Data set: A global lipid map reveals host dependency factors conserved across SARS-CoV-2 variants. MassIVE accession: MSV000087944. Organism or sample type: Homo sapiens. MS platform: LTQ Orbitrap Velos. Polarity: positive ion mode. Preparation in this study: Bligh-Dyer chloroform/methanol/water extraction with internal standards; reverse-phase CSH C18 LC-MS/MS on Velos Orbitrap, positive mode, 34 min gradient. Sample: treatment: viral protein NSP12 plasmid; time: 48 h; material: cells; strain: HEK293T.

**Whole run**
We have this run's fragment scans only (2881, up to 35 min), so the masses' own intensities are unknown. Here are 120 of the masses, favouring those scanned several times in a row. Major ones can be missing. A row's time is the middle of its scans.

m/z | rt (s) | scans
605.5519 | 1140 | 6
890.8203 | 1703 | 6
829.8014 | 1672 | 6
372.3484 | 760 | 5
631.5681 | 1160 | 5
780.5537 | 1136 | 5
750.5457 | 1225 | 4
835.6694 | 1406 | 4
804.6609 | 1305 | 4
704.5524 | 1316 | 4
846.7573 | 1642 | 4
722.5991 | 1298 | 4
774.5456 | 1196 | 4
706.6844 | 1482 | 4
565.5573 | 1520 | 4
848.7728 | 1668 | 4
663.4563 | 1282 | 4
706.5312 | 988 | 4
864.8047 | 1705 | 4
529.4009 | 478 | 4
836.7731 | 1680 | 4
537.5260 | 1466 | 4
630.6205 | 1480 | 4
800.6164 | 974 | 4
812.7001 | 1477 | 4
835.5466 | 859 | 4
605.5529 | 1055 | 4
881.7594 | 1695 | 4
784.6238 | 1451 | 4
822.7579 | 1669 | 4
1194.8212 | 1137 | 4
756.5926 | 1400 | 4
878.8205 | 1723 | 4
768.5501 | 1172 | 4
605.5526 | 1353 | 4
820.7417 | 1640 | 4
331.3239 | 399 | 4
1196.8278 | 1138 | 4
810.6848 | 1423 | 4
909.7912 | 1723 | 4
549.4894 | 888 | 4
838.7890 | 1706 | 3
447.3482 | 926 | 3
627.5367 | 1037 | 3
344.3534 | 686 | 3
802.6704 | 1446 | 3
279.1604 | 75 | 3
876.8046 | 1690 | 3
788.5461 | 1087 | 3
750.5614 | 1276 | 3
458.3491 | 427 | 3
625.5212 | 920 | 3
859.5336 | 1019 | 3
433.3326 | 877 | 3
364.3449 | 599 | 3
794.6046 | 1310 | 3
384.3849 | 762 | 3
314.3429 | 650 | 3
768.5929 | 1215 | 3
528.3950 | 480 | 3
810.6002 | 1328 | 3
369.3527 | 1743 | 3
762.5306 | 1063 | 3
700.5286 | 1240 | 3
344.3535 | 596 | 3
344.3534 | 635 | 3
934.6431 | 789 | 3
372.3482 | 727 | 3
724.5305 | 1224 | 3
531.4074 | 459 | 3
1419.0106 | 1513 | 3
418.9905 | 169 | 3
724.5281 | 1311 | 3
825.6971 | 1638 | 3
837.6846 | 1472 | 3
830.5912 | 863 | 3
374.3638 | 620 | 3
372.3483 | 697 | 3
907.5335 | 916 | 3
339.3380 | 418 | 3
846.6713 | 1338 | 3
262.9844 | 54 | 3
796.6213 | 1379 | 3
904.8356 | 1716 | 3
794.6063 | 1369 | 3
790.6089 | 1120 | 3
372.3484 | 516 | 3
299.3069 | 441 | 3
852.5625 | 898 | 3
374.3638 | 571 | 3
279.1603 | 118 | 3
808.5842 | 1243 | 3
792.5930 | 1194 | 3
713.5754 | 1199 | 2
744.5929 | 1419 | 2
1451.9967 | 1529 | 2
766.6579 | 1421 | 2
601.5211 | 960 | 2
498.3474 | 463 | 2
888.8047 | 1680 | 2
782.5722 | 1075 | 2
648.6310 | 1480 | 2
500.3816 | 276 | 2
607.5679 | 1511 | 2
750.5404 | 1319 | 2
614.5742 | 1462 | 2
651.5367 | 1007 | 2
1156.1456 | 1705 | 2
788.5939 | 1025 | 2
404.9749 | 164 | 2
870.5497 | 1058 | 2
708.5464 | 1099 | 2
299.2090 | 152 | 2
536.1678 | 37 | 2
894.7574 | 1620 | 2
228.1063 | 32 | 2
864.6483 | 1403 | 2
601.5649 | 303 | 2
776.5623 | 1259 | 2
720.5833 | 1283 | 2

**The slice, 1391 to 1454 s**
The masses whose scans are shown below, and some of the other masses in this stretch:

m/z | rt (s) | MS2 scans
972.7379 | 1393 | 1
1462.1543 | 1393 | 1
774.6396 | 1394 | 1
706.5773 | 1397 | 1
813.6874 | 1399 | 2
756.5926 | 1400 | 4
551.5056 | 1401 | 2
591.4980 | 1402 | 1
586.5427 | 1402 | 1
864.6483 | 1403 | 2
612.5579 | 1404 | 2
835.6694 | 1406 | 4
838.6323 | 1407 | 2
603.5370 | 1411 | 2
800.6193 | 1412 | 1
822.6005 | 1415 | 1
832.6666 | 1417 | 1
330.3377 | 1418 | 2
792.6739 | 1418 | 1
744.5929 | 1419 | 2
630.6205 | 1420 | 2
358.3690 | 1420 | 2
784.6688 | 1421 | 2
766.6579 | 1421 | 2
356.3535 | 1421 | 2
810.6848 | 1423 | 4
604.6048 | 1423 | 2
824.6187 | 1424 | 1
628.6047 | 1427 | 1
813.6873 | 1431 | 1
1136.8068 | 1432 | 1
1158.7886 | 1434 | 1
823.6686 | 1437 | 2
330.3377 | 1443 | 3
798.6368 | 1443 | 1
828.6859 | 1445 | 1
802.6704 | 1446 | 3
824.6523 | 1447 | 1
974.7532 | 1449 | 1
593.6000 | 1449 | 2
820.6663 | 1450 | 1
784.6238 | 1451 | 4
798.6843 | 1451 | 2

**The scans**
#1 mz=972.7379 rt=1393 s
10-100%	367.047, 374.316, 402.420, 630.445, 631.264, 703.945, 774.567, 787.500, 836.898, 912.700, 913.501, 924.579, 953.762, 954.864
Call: Tentative composition C54H102NO13+. A better scan would help confirm this.

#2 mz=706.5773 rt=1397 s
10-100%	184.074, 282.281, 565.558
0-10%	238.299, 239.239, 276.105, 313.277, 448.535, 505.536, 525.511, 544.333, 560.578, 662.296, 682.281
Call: Ion formula C39H81NO7P+; adduct and structure open. Likely class: Glycerophospholipids.
Annotated peaks: 565.558: C37H73O3+ (loss of C2H8NO4P); 560.578: C38H74NO+; 505.536: C35H69O+; 282.281: C18H36NO+; 184.074: C5H15NO4P+

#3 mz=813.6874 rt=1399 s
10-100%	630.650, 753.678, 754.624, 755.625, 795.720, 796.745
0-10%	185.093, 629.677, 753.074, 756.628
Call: Lipid SM 42:2;O2 (C47H93N2O6P, [M+H]+); chains and positions are not fixed. A better scan would help confirm this.
Annotated peaks: 185.093: C8H13N2O3+

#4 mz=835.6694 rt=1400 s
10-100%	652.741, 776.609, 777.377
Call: Likely the lipid SM 42:2;O2 (C47H93N2O6P, [M+Na]+). A better scan would help confirm this.

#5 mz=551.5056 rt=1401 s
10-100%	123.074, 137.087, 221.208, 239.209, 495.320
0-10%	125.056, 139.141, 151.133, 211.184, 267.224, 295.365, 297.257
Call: Ion formula C35H67O4+; adduct and structure open. A better scan would help confirm this. Much of the strong signal is not assigned to this ion.

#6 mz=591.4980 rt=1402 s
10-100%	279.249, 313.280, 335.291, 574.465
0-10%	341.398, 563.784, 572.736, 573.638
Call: Ion formula C35H68NaO5+; adduct and structure open. This ion alone may not settle the call.

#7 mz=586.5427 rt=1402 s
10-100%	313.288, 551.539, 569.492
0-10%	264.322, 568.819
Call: Tentative composition C35H72NO5+.

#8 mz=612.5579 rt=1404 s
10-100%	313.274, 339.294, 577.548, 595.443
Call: Tentative composition C37H74NO5+.

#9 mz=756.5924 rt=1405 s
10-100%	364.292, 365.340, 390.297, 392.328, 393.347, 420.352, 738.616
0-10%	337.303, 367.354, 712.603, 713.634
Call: Tentative composition C43H83NO7P+.

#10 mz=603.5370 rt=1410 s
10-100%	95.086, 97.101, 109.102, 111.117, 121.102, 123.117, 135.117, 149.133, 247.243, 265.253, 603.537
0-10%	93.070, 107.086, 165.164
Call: Ion C39H71O4+, likely [M+H-H2O]+ of C39H72O5; structure open.
Annotated peaks: 603.537: precursor; 265.253: C18H33O+; 247.243: C18H31+; 165.164: C12H21+; 149.133: C11H17+; 135.117: C10H15+; 123.117: C9H15+; 121.102: C9H13+; 111.117: C8H15+; 109.102: C8H13+; 107.086: C8H11+; 97.101: C7H13+; 95.086: C7H11+; 93.070: C7H9+

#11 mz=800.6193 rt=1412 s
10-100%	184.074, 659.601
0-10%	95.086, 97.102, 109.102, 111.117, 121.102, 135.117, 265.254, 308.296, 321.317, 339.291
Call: Ion formula C45H87NO8P+; adduct and structure open. Likely class: Glycerophospholipids.
Annotated peaks: 659.601: C43H79O4+ (loss of C2H8NO4P); 321.317: C22H41O+; 308.296: C20H38NO+; 265.254: C18H33O+; 184.074: C5H15NO4P+; 109.102: C8H13+; 97.102: C7H13+; 95.086: C7H11+

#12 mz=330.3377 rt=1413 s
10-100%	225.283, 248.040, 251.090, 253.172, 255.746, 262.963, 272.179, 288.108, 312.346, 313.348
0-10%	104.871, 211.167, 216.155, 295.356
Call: Tentative composition C20H44NO2+. Much of the strong signal is not assigned to this ion.

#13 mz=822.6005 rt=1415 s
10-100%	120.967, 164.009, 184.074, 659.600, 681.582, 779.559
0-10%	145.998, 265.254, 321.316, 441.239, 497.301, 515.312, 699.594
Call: Ion formula C45H86NNaO8P+; adduct and structure open. Likely class: Glycerophospholipids.
Annotated peaks: 779.559: C43H81NaO8P+ (loss of C2H5N); 659.600: C43H79O4+ (loss of C2H7NNaO4P); 441.239: C21H39NaO6P+; 321.316: C22H41O+; 164.009: C2H8NNaO4P+; 145.998: C2H6NNaO3P+

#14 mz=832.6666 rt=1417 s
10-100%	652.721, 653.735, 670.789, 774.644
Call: Tentative composition C48H91NNaO8+. This ion alone may not settle the call.

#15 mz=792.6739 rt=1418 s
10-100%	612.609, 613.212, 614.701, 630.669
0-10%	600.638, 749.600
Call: Tentative composition C48H90NO7+.
Annotated peaks: 612.609: C42H78NO+ (loss of C6H12O6)

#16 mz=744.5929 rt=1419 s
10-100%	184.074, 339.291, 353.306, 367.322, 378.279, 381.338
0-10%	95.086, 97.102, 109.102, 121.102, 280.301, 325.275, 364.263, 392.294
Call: Ion C42H83NO7P+, likely [M+H]+ of C42H82NO7P; structure open. Likely class: Glycerophospholipids.
Annotated peaks: 392.294: C20H43NO4P+; 381.338: C24H45O3+; 378.279: C19H41NO4P+; 367.322: C23H43O3+; 364.263: C18H39NO4P+; 353.306: C22H41O3+; 339.291: C21H39O3+; 325.275: C20H37O3+; 280.301: C19H38N+; 184.074: C5H15NO4P+; 121.102: C9H13+; 109.102: C8H13+; 97.102: C7H13+; 95.086: C7H11+

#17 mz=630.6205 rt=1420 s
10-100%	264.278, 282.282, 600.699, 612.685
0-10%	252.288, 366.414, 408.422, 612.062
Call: Ion formula C42H80NO2+; adduct and structure open. A better scan would help confirm this. Much of the strong signal is not assigned to this ion.

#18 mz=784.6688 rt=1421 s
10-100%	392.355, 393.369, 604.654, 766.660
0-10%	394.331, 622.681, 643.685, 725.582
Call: Likely the lipid HexCer 40:1;O2 (C46H89NO8, [M+H]+). A better scan would help confirm this.
Annotated peaks: 766.660: C46H88NO7+ (loss of H2O); 392.355: C25H46NO2+

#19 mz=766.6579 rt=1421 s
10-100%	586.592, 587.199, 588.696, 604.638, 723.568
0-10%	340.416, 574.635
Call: Ion formula C46H88NO7+; adduct and structure open. A better scan would help confirm this.

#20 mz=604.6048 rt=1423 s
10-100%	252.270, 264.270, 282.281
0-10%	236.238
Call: Fragments are those of a ceramide. Mass fits Cer 18:1;O2/22:0, C40H79NO3, as [M+H-H2O]+. Double-bond positions are not determined.
Annotated peaks: 282.281: C18H36NO+; 264.270: C18H34N+; 252.270: C17H34N+; 236.238: C16H30N+

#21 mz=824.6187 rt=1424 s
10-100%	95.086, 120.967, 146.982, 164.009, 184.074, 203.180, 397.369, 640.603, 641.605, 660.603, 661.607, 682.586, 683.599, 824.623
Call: Ion formula C47H87NO8P+; adduct and structure open. Likely class: Glycerophospholipids.
Annotated peaks: 824.623: precursor; 683.599: C45H79O4+ (loss of C2H8NO4P); 397.369: C25H49O3+; 203.180: C15H23+; 184.074: C5H15NO4P+; 95.086: C7H11+

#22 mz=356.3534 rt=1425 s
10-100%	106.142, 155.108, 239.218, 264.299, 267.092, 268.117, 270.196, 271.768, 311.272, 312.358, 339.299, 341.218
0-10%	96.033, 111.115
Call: Ion formula C22H46NO2+; adduct and structure open. Much of the strong signal is not assigned to this ion.

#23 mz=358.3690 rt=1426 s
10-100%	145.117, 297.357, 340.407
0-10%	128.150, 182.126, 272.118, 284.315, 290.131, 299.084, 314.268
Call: Tentative composition C22H48NO2+. Much of the strong signal is not assigned to this ion.

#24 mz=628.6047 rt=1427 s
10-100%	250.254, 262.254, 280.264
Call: Ion formula C42H78NO2+; adduct and structure open.
Annotated peaks: 280.264: C18H34NO+; 262.254: C18H32N+; 250.254: C17H32N+

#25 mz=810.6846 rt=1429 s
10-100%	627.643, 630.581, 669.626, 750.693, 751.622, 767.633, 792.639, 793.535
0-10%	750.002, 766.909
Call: Tentative composition C48H92NO8+. A better scan would help confirm this. Much of the strong signal is not assigned to this ion.

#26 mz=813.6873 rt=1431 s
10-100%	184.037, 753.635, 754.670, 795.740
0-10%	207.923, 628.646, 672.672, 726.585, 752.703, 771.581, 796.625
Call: Tentative composition C47H94N2O6P+. A better scan would help confirm this.

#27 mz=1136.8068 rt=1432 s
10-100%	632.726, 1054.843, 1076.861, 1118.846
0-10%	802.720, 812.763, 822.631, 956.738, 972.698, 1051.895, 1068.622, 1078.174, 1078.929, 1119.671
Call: Tentative composition C60H114NO18+. A better scan would help confirm this. Much of the strong signal is not assigned to this ion.

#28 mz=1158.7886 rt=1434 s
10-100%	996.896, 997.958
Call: Tentative composition C60H113NNaO18+. This ion alone may not settle the call.

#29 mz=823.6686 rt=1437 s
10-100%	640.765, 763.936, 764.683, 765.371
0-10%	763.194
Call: Ion formula C46H93N2NaO6P+; adduct and structure open. A better scan would help confirm this. Much of the strong signal is not assigned to this ion.

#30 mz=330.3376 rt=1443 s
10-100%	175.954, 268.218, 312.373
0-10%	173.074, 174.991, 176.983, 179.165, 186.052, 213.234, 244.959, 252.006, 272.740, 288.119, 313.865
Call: Tentative composition C20H44NO2+. Much of the strong signal is not assigned to this ion.

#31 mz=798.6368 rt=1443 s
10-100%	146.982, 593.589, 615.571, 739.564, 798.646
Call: Likely the lipid PC O-36:0 (C44H90NO7P, [M+Na]+).
Annotated peaks: 798.646: precursor; 739.564: C41H81NaO7P+ (loss of C3H9N); 615.571: C39H76NaO3+ (loss of C5H14NO4P); 593.589: C39H77O3+; 146.982: C2H5NaO4P+

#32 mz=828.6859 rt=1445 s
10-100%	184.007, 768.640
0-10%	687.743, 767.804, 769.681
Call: Tentative composition C48H95NO7P+. A better scan would help confirm this.

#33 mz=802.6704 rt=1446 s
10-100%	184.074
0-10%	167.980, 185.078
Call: ether phosphatidylcholine; PC O-38:1; C46H92NO7P; [M+H]+. Only the total of carbons and double bonds is known.
Annotated peaks: 184.074: C5H15NO4P+

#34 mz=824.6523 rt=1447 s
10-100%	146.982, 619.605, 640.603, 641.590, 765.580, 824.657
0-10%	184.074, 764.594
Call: Elutes with scan 33, and the two masses fit one molecule, C46H92NO7P, as [M+H]+ there and [M+Na]+ here. The ion is then C46H92NNaO7P+.
Annotated peaks: 824.657: precursor; 765.580: C43H83NaO7P+ (loss of C3H9N); 764.594: C43H84NNaO6P+ (loss of C3H8O); 641.590: C43H77O3+; 640.603: C41H79NNaO2+ (loss of C5H13O5P); 619.605: C41H79O3+; 146.982: C2H5NaO4P+

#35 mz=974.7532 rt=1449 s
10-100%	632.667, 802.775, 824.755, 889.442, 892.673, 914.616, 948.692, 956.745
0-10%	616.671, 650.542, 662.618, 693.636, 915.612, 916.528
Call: Likely the lipid Hex2Cer 42:1;O2 (C54H103NO13, [M+H]+).

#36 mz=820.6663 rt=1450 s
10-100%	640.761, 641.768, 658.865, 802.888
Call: Tentative composition C47H91NNaO8+. This ion alone may not settle the call.

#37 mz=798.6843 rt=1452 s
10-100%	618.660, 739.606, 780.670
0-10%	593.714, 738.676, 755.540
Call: Tentative composition C47H92NO8+. A better scan would help confirm this.

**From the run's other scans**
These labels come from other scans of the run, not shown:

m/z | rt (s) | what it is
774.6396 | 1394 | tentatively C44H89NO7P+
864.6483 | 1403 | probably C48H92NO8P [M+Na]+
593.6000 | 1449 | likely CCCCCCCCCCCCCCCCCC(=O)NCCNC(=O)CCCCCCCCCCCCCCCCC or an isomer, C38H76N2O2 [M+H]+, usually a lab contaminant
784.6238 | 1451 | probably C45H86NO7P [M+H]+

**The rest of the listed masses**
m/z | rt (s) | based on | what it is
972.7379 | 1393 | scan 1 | tentatively C54H102NO13+
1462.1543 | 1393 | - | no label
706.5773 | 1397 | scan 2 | C39H81NO7P+
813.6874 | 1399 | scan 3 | likely SM 42:2;O2, C47H93N2O6P [M+H]+
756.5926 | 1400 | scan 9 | tentatively C43H83NO7P+
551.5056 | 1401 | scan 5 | probably C35H67O4+ (the spectrum may be mixed)
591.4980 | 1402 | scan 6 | probably C35H68NaO5+
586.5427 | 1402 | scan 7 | tentatively C35H72NO5+
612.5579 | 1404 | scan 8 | tentatively C37H74NO5+
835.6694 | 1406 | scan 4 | likely SM 42:2;O2, C47H93N2O6P [M+Na]+
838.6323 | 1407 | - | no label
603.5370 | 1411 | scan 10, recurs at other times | probably C39H72O5 [M+H-H2O]+ (perhaps background, or a peak's tail)
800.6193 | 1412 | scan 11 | C45H87NO8P+
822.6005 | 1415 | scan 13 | C45H86NNaO8P+
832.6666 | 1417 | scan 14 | tentatively C48H91NNaO8+
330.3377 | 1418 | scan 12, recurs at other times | tentatively C20H44NO2+ (the spectrum may be mixed) (perhaps background, or a peak's tail)
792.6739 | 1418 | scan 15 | tentatively C48H90NO7+
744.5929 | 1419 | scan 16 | probably C42H82NO7P [M+H]+
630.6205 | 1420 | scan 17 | probably C42H80NO2+ (the spectrum may be mixed)
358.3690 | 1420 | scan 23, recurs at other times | tentatively C22H48NO2+ (the spectrum may be mixed) (perhaps background, or a peak's tail)
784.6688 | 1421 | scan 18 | likely HexCer 40:1;O2, C46H89NO8 [M+H]+
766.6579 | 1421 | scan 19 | probably C46H88NO7+
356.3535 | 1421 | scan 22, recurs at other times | probably C22H46NO2+ (the spectrum may be mixed) (perhaps background, or a peak's tail)
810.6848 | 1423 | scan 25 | tentatively C48H92NO8+ (the spectrum may be mixed)
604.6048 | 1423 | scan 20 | Cer 18:1;O2/22:0, C40H79NO3 [M+H-H2O]+
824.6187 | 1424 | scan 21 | C47H87NO8P+
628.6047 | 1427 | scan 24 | C42H78NO2+
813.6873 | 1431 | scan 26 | tentatively C47H94N2O6P+
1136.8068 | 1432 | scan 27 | tentatively C60H114NO18+ (the spectrum may be mixed)
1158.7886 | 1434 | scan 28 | tentatively C60H113NNaO18+
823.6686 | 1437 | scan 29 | probably C46H93N2NaO6P+ (the spectrum may be mixed)
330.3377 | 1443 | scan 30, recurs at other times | tentatively C20H44NO2+ (the spectrum may be mixed) (perhaps background, or a peak's tail)
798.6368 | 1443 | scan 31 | likely PC O-36:0, C44H90NO7P [M+Na]+
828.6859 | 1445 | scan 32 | tentatively C48H95NO7P+
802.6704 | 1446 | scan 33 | PC O-38:1, C46H92NO7P [M+H]+
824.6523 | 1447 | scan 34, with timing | probably [M+Na]+ of the molecule that gives 802.6704 (PC O-38:1)
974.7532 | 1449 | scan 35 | likely Hex2Cer 42:1;O2, C54H103NO13 [M+H]+
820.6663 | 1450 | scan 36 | tentatively C47H91NNaO8+
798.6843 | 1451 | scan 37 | tentatively C47H92NO8+

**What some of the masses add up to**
- At 1446 s, 2 masses probably come from one molecule, PC O-38:1 (C46H92NO7P): 802.6704 [M+H]+ and 824.6523 [M+Na]+.